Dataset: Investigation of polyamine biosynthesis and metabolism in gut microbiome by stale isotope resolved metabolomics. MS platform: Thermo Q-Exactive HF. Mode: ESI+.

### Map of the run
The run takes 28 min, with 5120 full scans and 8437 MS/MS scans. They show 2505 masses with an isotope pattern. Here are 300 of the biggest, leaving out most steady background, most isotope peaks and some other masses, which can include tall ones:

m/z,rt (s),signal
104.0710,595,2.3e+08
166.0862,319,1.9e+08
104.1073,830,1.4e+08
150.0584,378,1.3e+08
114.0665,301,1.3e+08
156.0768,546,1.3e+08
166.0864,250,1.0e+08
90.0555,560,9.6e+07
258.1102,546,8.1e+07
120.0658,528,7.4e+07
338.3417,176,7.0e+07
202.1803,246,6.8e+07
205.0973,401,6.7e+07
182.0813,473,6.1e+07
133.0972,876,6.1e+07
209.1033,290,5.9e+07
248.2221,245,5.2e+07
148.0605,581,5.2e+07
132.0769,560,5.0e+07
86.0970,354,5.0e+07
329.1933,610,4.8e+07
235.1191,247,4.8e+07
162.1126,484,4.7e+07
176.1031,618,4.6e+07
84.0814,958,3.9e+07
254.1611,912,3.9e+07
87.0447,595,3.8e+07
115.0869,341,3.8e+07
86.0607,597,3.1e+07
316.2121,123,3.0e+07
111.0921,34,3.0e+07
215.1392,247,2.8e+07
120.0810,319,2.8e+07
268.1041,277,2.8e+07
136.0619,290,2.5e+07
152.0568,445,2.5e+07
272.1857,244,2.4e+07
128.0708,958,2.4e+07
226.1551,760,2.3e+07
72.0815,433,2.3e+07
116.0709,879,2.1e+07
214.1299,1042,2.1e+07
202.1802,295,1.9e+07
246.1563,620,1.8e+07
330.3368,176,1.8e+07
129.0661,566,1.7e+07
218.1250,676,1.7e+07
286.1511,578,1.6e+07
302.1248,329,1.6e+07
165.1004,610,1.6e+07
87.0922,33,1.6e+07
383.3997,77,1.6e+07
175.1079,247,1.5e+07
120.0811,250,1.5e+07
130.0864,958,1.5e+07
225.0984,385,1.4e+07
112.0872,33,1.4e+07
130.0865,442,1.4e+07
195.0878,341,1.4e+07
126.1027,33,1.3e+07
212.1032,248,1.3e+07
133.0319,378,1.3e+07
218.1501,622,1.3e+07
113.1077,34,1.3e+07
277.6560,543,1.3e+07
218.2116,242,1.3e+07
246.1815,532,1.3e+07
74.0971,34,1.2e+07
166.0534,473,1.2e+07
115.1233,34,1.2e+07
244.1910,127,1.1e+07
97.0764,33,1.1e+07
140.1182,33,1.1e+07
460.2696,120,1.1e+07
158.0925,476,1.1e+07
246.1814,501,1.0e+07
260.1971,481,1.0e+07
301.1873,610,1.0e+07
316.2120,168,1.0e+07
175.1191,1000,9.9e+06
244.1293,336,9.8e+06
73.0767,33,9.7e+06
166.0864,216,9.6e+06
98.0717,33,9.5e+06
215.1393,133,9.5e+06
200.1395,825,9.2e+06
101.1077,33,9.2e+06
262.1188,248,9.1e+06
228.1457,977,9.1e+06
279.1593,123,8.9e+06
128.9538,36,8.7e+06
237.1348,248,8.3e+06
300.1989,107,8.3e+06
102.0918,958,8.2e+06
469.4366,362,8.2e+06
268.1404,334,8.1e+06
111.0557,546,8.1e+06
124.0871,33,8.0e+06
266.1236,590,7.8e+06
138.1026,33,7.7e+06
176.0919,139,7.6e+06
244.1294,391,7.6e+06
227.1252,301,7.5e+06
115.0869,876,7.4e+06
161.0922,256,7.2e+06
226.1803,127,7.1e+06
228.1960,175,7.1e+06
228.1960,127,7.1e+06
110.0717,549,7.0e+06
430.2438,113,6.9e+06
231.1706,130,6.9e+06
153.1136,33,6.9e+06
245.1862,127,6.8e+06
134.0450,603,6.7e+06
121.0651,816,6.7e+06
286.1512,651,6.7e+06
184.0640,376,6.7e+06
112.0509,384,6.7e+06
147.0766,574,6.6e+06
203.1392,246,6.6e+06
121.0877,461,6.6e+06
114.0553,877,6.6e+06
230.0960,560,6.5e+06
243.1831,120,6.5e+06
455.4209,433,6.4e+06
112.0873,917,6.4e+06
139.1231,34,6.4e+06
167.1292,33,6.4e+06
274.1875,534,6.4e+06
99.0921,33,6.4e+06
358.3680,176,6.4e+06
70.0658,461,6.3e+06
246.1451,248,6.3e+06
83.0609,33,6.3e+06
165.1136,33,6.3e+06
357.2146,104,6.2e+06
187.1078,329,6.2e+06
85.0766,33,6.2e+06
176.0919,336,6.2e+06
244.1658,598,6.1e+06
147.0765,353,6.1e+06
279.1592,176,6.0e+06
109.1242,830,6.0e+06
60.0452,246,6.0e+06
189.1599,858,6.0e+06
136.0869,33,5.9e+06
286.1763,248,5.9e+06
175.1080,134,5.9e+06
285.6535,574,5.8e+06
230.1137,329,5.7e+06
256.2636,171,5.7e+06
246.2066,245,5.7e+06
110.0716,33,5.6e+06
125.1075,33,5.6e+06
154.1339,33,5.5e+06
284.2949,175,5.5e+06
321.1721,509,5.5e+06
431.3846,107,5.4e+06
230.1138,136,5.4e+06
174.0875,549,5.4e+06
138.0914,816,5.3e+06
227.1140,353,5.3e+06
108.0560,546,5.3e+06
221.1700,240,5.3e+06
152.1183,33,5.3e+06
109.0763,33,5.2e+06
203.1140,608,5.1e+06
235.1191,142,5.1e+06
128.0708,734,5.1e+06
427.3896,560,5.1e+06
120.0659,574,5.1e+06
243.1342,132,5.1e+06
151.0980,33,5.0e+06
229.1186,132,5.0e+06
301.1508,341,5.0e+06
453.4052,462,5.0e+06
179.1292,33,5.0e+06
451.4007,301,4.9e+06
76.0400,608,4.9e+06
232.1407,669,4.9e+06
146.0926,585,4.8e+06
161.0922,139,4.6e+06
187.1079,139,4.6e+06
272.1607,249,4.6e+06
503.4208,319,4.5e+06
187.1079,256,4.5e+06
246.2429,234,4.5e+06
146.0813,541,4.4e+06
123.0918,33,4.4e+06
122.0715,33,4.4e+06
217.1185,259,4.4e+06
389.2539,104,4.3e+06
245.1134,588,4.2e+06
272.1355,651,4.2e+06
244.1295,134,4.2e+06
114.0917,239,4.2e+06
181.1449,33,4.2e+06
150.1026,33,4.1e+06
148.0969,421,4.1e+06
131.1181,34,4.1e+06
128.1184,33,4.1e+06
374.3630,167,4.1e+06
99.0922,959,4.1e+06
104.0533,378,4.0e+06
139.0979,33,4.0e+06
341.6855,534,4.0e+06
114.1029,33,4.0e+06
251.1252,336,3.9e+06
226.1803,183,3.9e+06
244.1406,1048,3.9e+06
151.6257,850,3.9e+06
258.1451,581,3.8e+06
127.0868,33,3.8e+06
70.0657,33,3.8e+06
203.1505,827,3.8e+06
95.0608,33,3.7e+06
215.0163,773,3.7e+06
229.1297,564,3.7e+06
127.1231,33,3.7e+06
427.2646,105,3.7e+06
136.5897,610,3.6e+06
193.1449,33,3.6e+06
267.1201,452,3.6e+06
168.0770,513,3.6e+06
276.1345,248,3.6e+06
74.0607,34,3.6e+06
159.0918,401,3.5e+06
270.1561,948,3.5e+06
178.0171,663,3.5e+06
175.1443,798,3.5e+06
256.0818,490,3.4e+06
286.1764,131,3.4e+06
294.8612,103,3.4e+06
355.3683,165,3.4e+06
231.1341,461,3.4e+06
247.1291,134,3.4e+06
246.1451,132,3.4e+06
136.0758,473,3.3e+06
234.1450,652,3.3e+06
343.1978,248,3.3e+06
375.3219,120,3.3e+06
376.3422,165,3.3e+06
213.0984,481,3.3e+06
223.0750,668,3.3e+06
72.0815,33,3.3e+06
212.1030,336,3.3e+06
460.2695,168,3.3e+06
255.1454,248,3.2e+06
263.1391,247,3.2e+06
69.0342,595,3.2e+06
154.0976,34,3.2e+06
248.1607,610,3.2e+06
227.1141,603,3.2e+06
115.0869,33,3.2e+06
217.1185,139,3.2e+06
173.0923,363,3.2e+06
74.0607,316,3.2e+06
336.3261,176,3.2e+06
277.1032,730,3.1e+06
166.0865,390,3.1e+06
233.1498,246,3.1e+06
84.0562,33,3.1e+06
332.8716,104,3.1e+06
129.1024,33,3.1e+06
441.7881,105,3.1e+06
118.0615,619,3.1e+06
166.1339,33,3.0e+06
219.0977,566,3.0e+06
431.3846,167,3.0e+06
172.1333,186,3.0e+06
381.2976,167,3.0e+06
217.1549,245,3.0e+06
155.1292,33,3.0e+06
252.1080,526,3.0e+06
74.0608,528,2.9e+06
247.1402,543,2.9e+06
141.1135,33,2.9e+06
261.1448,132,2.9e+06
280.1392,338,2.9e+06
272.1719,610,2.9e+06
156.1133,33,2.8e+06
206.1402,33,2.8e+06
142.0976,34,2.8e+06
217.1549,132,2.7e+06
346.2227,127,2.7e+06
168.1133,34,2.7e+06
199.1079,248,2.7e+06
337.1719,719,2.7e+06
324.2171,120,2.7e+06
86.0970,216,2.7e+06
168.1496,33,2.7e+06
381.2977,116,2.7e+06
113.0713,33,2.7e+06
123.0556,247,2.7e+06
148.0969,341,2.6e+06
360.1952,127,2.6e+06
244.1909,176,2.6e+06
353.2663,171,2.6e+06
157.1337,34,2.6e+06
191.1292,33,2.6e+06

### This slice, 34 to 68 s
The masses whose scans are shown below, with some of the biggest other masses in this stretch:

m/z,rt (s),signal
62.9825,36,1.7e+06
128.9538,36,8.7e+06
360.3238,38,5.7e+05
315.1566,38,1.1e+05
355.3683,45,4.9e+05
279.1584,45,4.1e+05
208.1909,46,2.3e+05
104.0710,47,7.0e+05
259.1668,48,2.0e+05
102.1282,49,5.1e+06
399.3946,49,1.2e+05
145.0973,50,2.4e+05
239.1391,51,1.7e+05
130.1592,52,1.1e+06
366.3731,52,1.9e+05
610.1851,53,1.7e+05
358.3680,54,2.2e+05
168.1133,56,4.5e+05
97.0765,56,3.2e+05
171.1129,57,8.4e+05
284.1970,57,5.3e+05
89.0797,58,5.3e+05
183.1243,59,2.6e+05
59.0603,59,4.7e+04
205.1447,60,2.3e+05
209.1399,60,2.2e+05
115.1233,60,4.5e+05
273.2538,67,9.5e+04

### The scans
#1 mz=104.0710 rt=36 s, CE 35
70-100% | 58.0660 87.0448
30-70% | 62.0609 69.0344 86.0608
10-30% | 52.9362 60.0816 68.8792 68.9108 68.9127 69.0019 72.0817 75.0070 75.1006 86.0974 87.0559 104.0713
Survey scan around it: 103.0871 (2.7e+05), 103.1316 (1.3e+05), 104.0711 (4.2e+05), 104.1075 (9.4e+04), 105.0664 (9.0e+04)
Fragments: 87.0448 C4H7O2+, 58.0660 C3H8N+. Ion formula C4H10NO2+; adduct and structure open. (p = 0.99).
Ranked candidates:
gamma-Butyrolactone, O=C1CCCO1 as [M+NH4]+ (0.25)
gamma-Aminobutyric acid, NCCCC(=O)O as [M+H]+ (0.05)
3-Aminobutanoic acid, CC(N)CC(=O)O as [M+H]+ (0.05)
3-aminoisobutanoic acid, CC(CN)C(=O)O as [M+H]+ (0.04)
other (0.61)

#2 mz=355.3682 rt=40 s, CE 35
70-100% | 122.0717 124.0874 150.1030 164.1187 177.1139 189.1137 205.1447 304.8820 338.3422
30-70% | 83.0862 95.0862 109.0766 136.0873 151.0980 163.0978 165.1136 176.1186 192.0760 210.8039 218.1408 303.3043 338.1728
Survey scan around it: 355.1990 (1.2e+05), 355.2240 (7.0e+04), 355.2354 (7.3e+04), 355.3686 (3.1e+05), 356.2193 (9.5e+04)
Ion formula C22H47N2O+; adduct and structure open. A better scan would help confirm this. The spectrum may be mixed.

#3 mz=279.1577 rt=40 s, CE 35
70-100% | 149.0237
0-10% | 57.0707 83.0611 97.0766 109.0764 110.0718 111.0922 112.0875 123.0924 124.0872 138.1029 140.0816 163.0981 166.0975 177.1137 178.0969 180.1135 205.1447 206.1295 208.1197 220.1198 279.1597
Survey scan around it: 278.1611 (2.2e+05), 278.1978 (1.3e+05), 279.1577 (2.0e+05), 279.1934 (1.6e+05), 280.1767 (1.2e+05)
Fragments with one fitting formula: 138.1029 C7H12N3+, 124.0872 C6H10N3+, 112.0875 C5H10N3+, 109.0764 C6H9N2+, 97.0766 C5H9N2+. The spectrum may be mixed.

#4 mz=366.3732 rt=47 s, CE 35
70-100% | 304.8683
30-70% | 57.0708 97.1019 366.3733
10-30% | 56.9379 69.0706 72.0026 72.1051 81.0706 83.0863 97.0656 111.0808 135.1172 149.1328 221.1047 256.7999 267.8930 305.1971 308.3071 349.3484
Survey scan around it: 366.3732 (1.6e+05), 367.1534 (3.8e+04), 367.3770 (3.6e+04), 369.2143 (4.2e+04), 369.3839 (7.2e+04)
Ion formula C24H48NO+; adduct and structure open. A better scan would help confirm this. (p = 0.97)

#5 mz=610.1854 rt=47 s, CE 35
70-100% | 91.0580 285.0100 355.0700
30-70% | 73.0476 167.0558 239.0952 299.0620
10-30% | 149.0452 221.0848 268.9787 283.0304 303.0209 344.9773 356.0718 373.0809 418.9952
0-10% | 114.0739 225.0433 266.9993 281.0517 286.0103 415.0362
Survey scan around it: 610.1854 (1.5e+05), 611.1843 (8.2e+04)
Likely siloxane background ion. (p = 0.95)

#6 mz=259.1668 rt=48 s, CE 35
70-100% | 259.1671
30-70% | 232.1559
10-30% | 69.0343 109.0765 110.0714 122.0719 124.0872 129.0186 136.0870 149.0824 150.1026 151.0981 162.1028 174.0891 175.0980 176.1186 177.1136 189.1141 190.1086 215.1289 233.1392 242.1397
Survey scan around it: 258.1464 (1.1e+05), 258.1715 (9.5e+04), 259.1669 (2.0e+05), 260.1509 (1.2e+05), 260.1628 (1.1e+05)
Best ion formula, uncertain: C13H19N6+. Another ion of the same compound would help confirm this. (p = 0.83)

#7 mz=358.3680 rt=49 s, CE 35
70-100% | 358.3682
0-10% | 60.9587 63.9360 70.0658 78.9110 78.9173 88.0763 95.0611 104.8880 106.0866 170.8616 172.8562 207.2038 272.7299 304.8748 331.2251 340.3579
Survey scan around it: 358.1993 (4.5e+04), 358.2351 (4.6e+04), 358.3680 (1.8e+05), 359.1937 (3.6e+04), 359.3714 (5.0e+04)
Peaks explained: 340.3579 C22H46NO+, 106.0866 C4H12NO2+, 88.0763 C4H10NO+, 70.0658 C4H8N+. Best ion formula, uncertain: C22H48NO2+.

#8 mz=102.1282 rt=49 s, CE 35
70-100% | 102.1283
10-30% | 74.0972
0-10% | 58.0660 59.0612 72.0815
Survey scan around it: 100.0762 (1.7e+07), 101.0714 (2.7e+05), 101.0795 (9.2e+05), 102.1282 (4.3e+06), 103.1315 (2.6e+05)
Fragment formulas: 74.0972 C4H12N+, 58.0660 C3H8N+. Tentatively Triethylamine, CCN(CC)CC (C6H15N, [M+H]+). (p = 0.55). Likely class: Organonitrogen compounds.
Ranked candidates for C6H15N [M+H]+:
Triethylamine, CCN(CC)CC (0.55)
other (0.45)

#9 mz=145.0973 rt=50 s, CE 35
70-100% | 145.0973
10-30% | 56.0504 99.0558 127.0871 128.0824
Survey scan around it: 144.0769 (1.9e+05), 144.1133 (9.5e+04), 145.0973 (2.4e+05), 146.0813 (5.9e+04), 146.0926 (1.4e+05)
Peaks explained: 127.0871 C6H11N2O+, 99.0558 C4H7N2O+, 56.0504 C3H6N+. Ion formula C6H13N2O2+; adduct and structure open. (p = 1.00).
Ranked candidates for C6H9NO2 [M+NH4]+:
Isoguvacine, O=C(O)C1=CCNCC1 (0.20)
other (0.80)

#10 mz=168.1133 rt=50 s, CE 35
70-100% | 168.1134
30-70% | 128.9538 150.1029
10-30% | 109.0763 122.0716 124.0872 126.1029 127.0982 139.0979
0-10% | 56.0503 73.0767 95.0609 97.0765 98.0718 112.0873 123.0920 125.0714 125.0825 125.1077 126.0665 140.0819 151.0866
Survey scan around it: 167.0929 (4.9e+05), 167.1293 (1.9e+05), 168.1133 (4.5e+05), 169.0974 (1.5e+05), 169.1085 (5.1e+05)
Peaks explained: 150.1029 C8H12N3+, 126.1029 C6H12N3+, 124.0872 C6H10N3+, 122.0716 C6H8N3+, 112.0873 C5H10N3+, 109.0763 C6H9N2+. C8H14N3O+; most likely C8H13N3O as [M+H]+. No structure assigned. (p = 0.75).
Ranked candidates for C8H13N3O [M+H]+:
CC(=O)N(C)CCc1c[nH]cn1 (in silico) (0.15)
other (0.85)

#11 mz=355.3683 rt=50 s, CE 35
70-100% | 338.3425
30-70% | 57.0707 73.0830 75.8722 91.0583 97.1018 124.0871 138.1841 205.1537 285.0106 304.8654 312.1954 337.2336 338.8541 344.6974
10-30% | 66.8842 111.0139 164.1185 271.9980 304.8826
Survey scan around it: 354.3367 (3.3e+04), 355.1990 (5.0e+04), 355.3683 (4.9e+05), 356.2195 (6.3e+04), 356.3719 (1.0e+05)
Fragment formulas: 338.3425 C22H44NO+, 97.1018 C7H13+, 57.0707 C4H9+. Best ion formula, uncertain: C22H47N2O+. Much of the strong signal is not assigned to this ion.

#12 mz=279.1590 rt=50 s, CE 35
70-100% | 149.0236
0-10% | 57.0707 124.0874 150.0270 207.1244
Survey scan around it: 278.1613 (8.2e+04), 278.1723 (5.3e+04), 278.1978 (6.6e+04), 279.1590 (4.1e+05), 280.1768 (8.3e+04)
[M+H]+ of C16H22O4; a weak lead is Dibutyl phthalate, CCCCOC(=O)c1ccccc1C(=O)OCCCC or something close to it. (p = 0.63) Likely class: Benzene and substituted derivatives. A better scan would help confirm this.

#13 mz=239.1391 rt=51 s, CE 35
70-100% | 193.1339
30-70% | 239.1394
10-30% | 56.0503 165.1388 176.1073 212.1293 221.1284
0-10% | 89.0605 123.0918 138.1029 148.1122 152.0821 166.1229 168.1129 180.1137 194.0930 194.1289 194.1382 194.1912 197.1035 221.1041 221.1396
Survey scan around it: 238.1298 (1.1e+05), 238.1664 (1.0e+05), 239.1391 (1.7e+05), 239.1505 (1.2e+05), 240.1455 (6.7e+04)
Losses from the precursor: CH2O2 to 193.1339. Fragments with one fitting formula: 166.1229 C10H16NO+, 165.1388 C10H17N2+, 148.1122 C10H14N+, 123.0918 C7H11N2+, 89.0605 C4H9O2+. The spectrum may be mixed.

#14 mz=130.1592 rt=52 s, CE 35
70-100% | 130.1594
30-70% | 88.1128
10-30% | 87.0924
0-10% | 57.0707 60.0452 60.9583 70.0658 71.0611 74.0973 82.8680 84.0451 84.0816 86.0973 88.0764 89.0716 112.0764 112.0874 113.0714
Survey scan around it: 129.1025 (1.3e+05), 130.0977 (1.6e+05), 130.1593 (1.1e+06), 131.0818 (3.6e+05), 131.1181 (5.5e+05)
Best ion formula, uncertain: C8H20N+. A better scan would help confirm this. (p = 0.83)

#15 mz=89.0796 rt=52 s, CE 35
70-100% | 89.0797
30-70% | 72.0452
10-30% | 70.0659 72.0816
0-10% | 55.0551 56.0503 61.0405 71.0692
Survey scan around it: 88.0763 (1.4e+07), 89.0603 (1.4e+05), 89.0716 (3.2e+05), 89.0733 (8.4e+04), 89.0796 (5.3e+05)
No confident match or formula. The spectrum may be mixed.

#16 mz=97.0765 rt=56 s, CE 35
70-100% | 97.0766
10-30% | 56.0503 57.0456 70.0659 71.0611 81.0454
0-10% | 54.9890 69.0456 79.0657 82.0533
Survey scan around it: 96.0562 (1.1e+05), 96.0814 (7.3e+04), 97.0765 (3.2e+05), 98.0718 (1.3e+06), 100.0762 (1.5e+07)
Assigned product ions: 81.0454 C4H5N2+, 71.0611 C3H7N2+, 70.0659 C4H8N+, 69.0456 C3H5N2+, 57.0456 C2H5N2+, 56.0503 C3H6N+. Ion formula C5H9N2+; adduct and structure open. (p = 1.00)

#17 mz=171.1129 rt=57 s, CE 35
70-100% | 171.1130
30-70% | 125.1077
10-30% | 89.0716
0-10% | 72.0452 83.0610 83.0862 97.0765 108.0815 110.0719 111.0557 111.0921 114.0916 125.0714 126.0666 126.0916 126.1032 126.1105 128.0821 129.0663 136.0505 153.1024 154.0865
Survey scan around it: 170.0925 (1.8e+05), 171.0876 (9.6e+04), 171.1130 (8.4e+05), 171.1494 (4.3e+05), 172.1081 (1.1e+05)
Fragments: 125.1077 C7H13N2+, 89.0716 C3H9N2O+. Ion formula C8H15N2O2+; adduct and structure open. (p = 0.99)

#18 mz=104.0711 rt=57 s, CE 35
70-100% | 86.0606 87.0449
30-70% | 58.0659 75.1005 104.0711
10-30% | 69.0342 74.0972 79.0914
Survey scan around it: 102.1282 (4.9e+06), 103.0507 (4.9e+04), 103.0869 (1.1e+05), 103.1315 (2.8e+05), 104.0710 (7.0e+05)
Fragments: 87.0449 C4H7O2+, 86.0606 C4H8NO+, 69.0342 C4H5O+, 58.0659 C3H8N+. C4H10NO2+; most likely C4H9NO2 as [M+H]+. No structure assigned. (p = 0.96).
Ranked candidates for C4H9NO2 [M+H]+:
3-aminoisobutanoic acid, CC(CN)C(=O)O (0.38)
gamma-Aminobutyric acid, NCCCC(=O)O (0.08)
other (0.54)

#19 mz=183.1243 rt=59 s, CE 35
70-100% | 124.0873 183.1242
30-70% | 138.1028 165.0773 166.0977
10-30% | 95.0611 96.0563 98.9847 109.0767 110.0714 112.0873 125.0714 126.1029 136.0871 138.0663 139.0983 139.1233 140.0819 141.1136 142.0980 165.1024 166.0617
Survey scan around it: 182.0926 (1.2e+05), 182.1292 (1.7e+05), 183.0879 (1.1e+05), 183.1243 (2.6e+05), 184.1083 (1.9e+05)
Best ion formula, uncertain: C8H15N4O+. (p = 0.87) The spectrum may be mixed.

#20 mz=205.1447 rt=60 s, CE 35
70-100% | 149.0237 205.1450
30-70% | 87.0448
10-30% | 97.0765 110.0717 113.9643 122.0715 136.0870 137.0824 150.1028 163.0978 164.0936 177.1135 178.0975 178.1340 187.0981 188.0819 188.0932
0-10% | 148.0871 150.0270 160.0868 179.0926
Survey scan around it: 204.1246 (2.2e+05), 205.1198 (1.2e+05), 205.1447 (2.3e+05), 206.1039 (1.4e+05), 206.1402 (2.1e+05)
Fragments with one fitting formula: 136.0870 C7H10N3+, 122.0715 C6H8N3+, 110.0717 C5H8N3+, 97.0765 C5H9N2+, 87.0448 C4H7O2+. Possible markers: 110.0717 (histidine immonium). The spectrum may be mixed.

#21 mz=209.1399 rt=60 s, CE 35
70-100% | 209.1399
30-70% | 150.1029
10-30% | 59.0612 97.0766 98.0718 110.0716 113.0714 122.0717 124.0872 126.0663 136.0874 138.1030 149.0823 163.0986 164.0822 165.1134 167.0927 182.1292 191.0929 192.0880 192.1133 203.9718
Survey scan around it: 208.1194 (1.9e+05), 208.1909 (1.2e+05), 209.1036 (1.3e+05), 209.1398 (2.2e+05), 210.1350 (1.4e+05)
Best ion formula, uncertain: C10H17N4O+. Another ion of the same compound would help confirm this. (p = 0.78) The spectrum may be mixed.

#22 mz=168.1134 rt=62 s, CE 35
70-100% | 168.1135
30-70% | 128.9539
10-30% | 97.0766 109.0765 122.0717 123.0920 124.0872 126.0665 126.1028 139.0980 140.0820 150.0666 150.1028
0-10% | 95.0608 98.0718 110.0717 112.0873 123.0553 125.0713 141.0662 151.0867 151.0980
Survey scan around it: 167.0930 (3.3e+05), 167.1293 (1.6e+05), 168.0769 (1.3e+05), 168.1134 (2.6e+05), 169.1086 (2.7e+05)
Assigned product ions: 150.1028 C8H12N3+, 126.1028 C6H12N3+, 126.0665 C5H8N3O+, 122.0717 C6H8N3+, 109.0765 C6H9N2+, 97.0766 C5H9N2+. C8H14N3O+; most likely C8H13N3O as [M+H]+. No structure assigned. (p = 0.74) The spectrum may be mixed.
Ranked candidates for C8H13N3O [M+H]+:
CC(=O)N(C)CCc1c[nH]cn1 (in silico) (0.15)
other (0.85)

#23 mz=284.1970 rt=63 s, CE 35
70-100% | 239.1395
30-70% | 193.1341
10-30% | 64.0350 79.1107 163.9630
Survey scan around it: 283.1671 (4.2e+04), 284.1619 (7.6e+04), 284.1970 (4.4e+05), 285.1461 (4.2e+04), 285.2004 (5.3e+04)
Best ion formula, uncertain: C14H26N3O3+. (p = 0.57)

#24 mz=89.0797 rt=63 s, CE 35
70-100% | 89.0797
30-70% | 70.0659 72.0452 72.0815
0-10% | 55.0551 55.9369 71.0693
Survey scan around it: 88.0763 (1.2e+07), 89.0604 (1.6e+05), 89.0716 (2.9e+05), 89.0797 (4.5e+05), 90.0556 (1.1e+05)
Unassigned. The spectrum may be mixed.

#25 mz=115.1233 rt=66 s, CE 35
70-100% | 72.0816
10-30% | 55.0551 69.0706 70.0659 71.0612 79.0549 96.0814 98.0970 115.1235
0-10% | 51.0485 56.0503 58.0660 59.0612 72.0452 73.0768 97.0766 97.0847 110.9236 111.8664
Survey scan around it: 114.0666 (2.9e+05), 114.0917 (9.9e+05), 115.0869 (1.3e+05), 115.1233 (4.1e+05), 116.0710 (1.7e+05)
Fragments: 72.0816 C4H10N+, 70.0659 C4H8N+, 69.0706 C5H9+. C6H15N2+; most likely C6H14N2 as [M+H]+. No structure assigned. (p = 0.86)

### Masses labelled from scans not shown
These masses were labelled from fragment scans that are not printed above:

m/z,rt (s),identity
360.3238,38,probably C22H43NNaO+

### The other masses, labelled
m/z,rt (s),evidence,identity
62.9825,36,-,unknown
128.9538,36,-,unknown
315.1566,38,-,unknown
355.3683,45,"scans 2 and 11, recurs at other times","probably C22H47N2O+ (the spectrum may be mixed) (perhaps background, or a peak's tail)"
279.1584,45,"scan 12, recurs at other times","tentatively Dibutyl phthalate or an isomer, C16H22O4 [M+H]+, usually a lab contaminant (perhaps background, or a peak's tail)"
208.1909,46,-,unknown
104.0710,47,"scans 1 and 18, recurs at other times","probably C4H9NO2 [M+H]+ (perhaps background, or a peak's tail)"
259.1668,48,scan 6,tentatively C13H19N6+
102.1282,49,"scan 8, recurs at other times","tentatively Triethylamine, C6H15N [M+H]+, usually a lab contaminant (perhaps background, or a peak's tail)"
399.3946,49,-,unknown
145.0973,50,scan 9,C6H13N2O2+
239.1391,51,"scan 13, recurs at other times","unknown (perhaps background, or a peak's tail)"
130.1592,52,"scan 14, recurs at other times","tentatively C8H20N+ (perhaps background, or a peak's tail)"
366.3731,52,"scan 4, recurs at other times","probably C24H48NO+ (perhaps background, or a peak's tail)"
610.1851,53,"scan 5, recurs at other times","probably a siloxane background ion (perhaps background, or a peak's tail)"
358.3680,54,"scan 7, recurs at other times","tentatively C22H48NO2+ (perhaps background, or a peak's tail)"
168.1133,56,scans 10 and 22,probably C8H13N3O [M+H]+
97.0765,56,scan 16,C5H9N2+
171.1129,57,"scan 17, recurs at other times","C8H15N2O2+ (perhaps background, or a peak's tail)"
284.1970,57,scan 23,tentatively C14H26N3O3+
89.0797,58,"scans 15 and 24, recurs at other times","unknown (perhaps background, or a peak's tail)"
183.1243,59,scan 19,tentatively C8H15N4O+ (the spectrum may be mixed)
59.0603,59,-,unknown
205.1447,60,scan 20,unknown
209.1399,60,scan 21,tentatively C10H17N4O+ (the spectrum may be mixed)
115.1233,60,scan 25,probably C6H14N2 [M+H]+
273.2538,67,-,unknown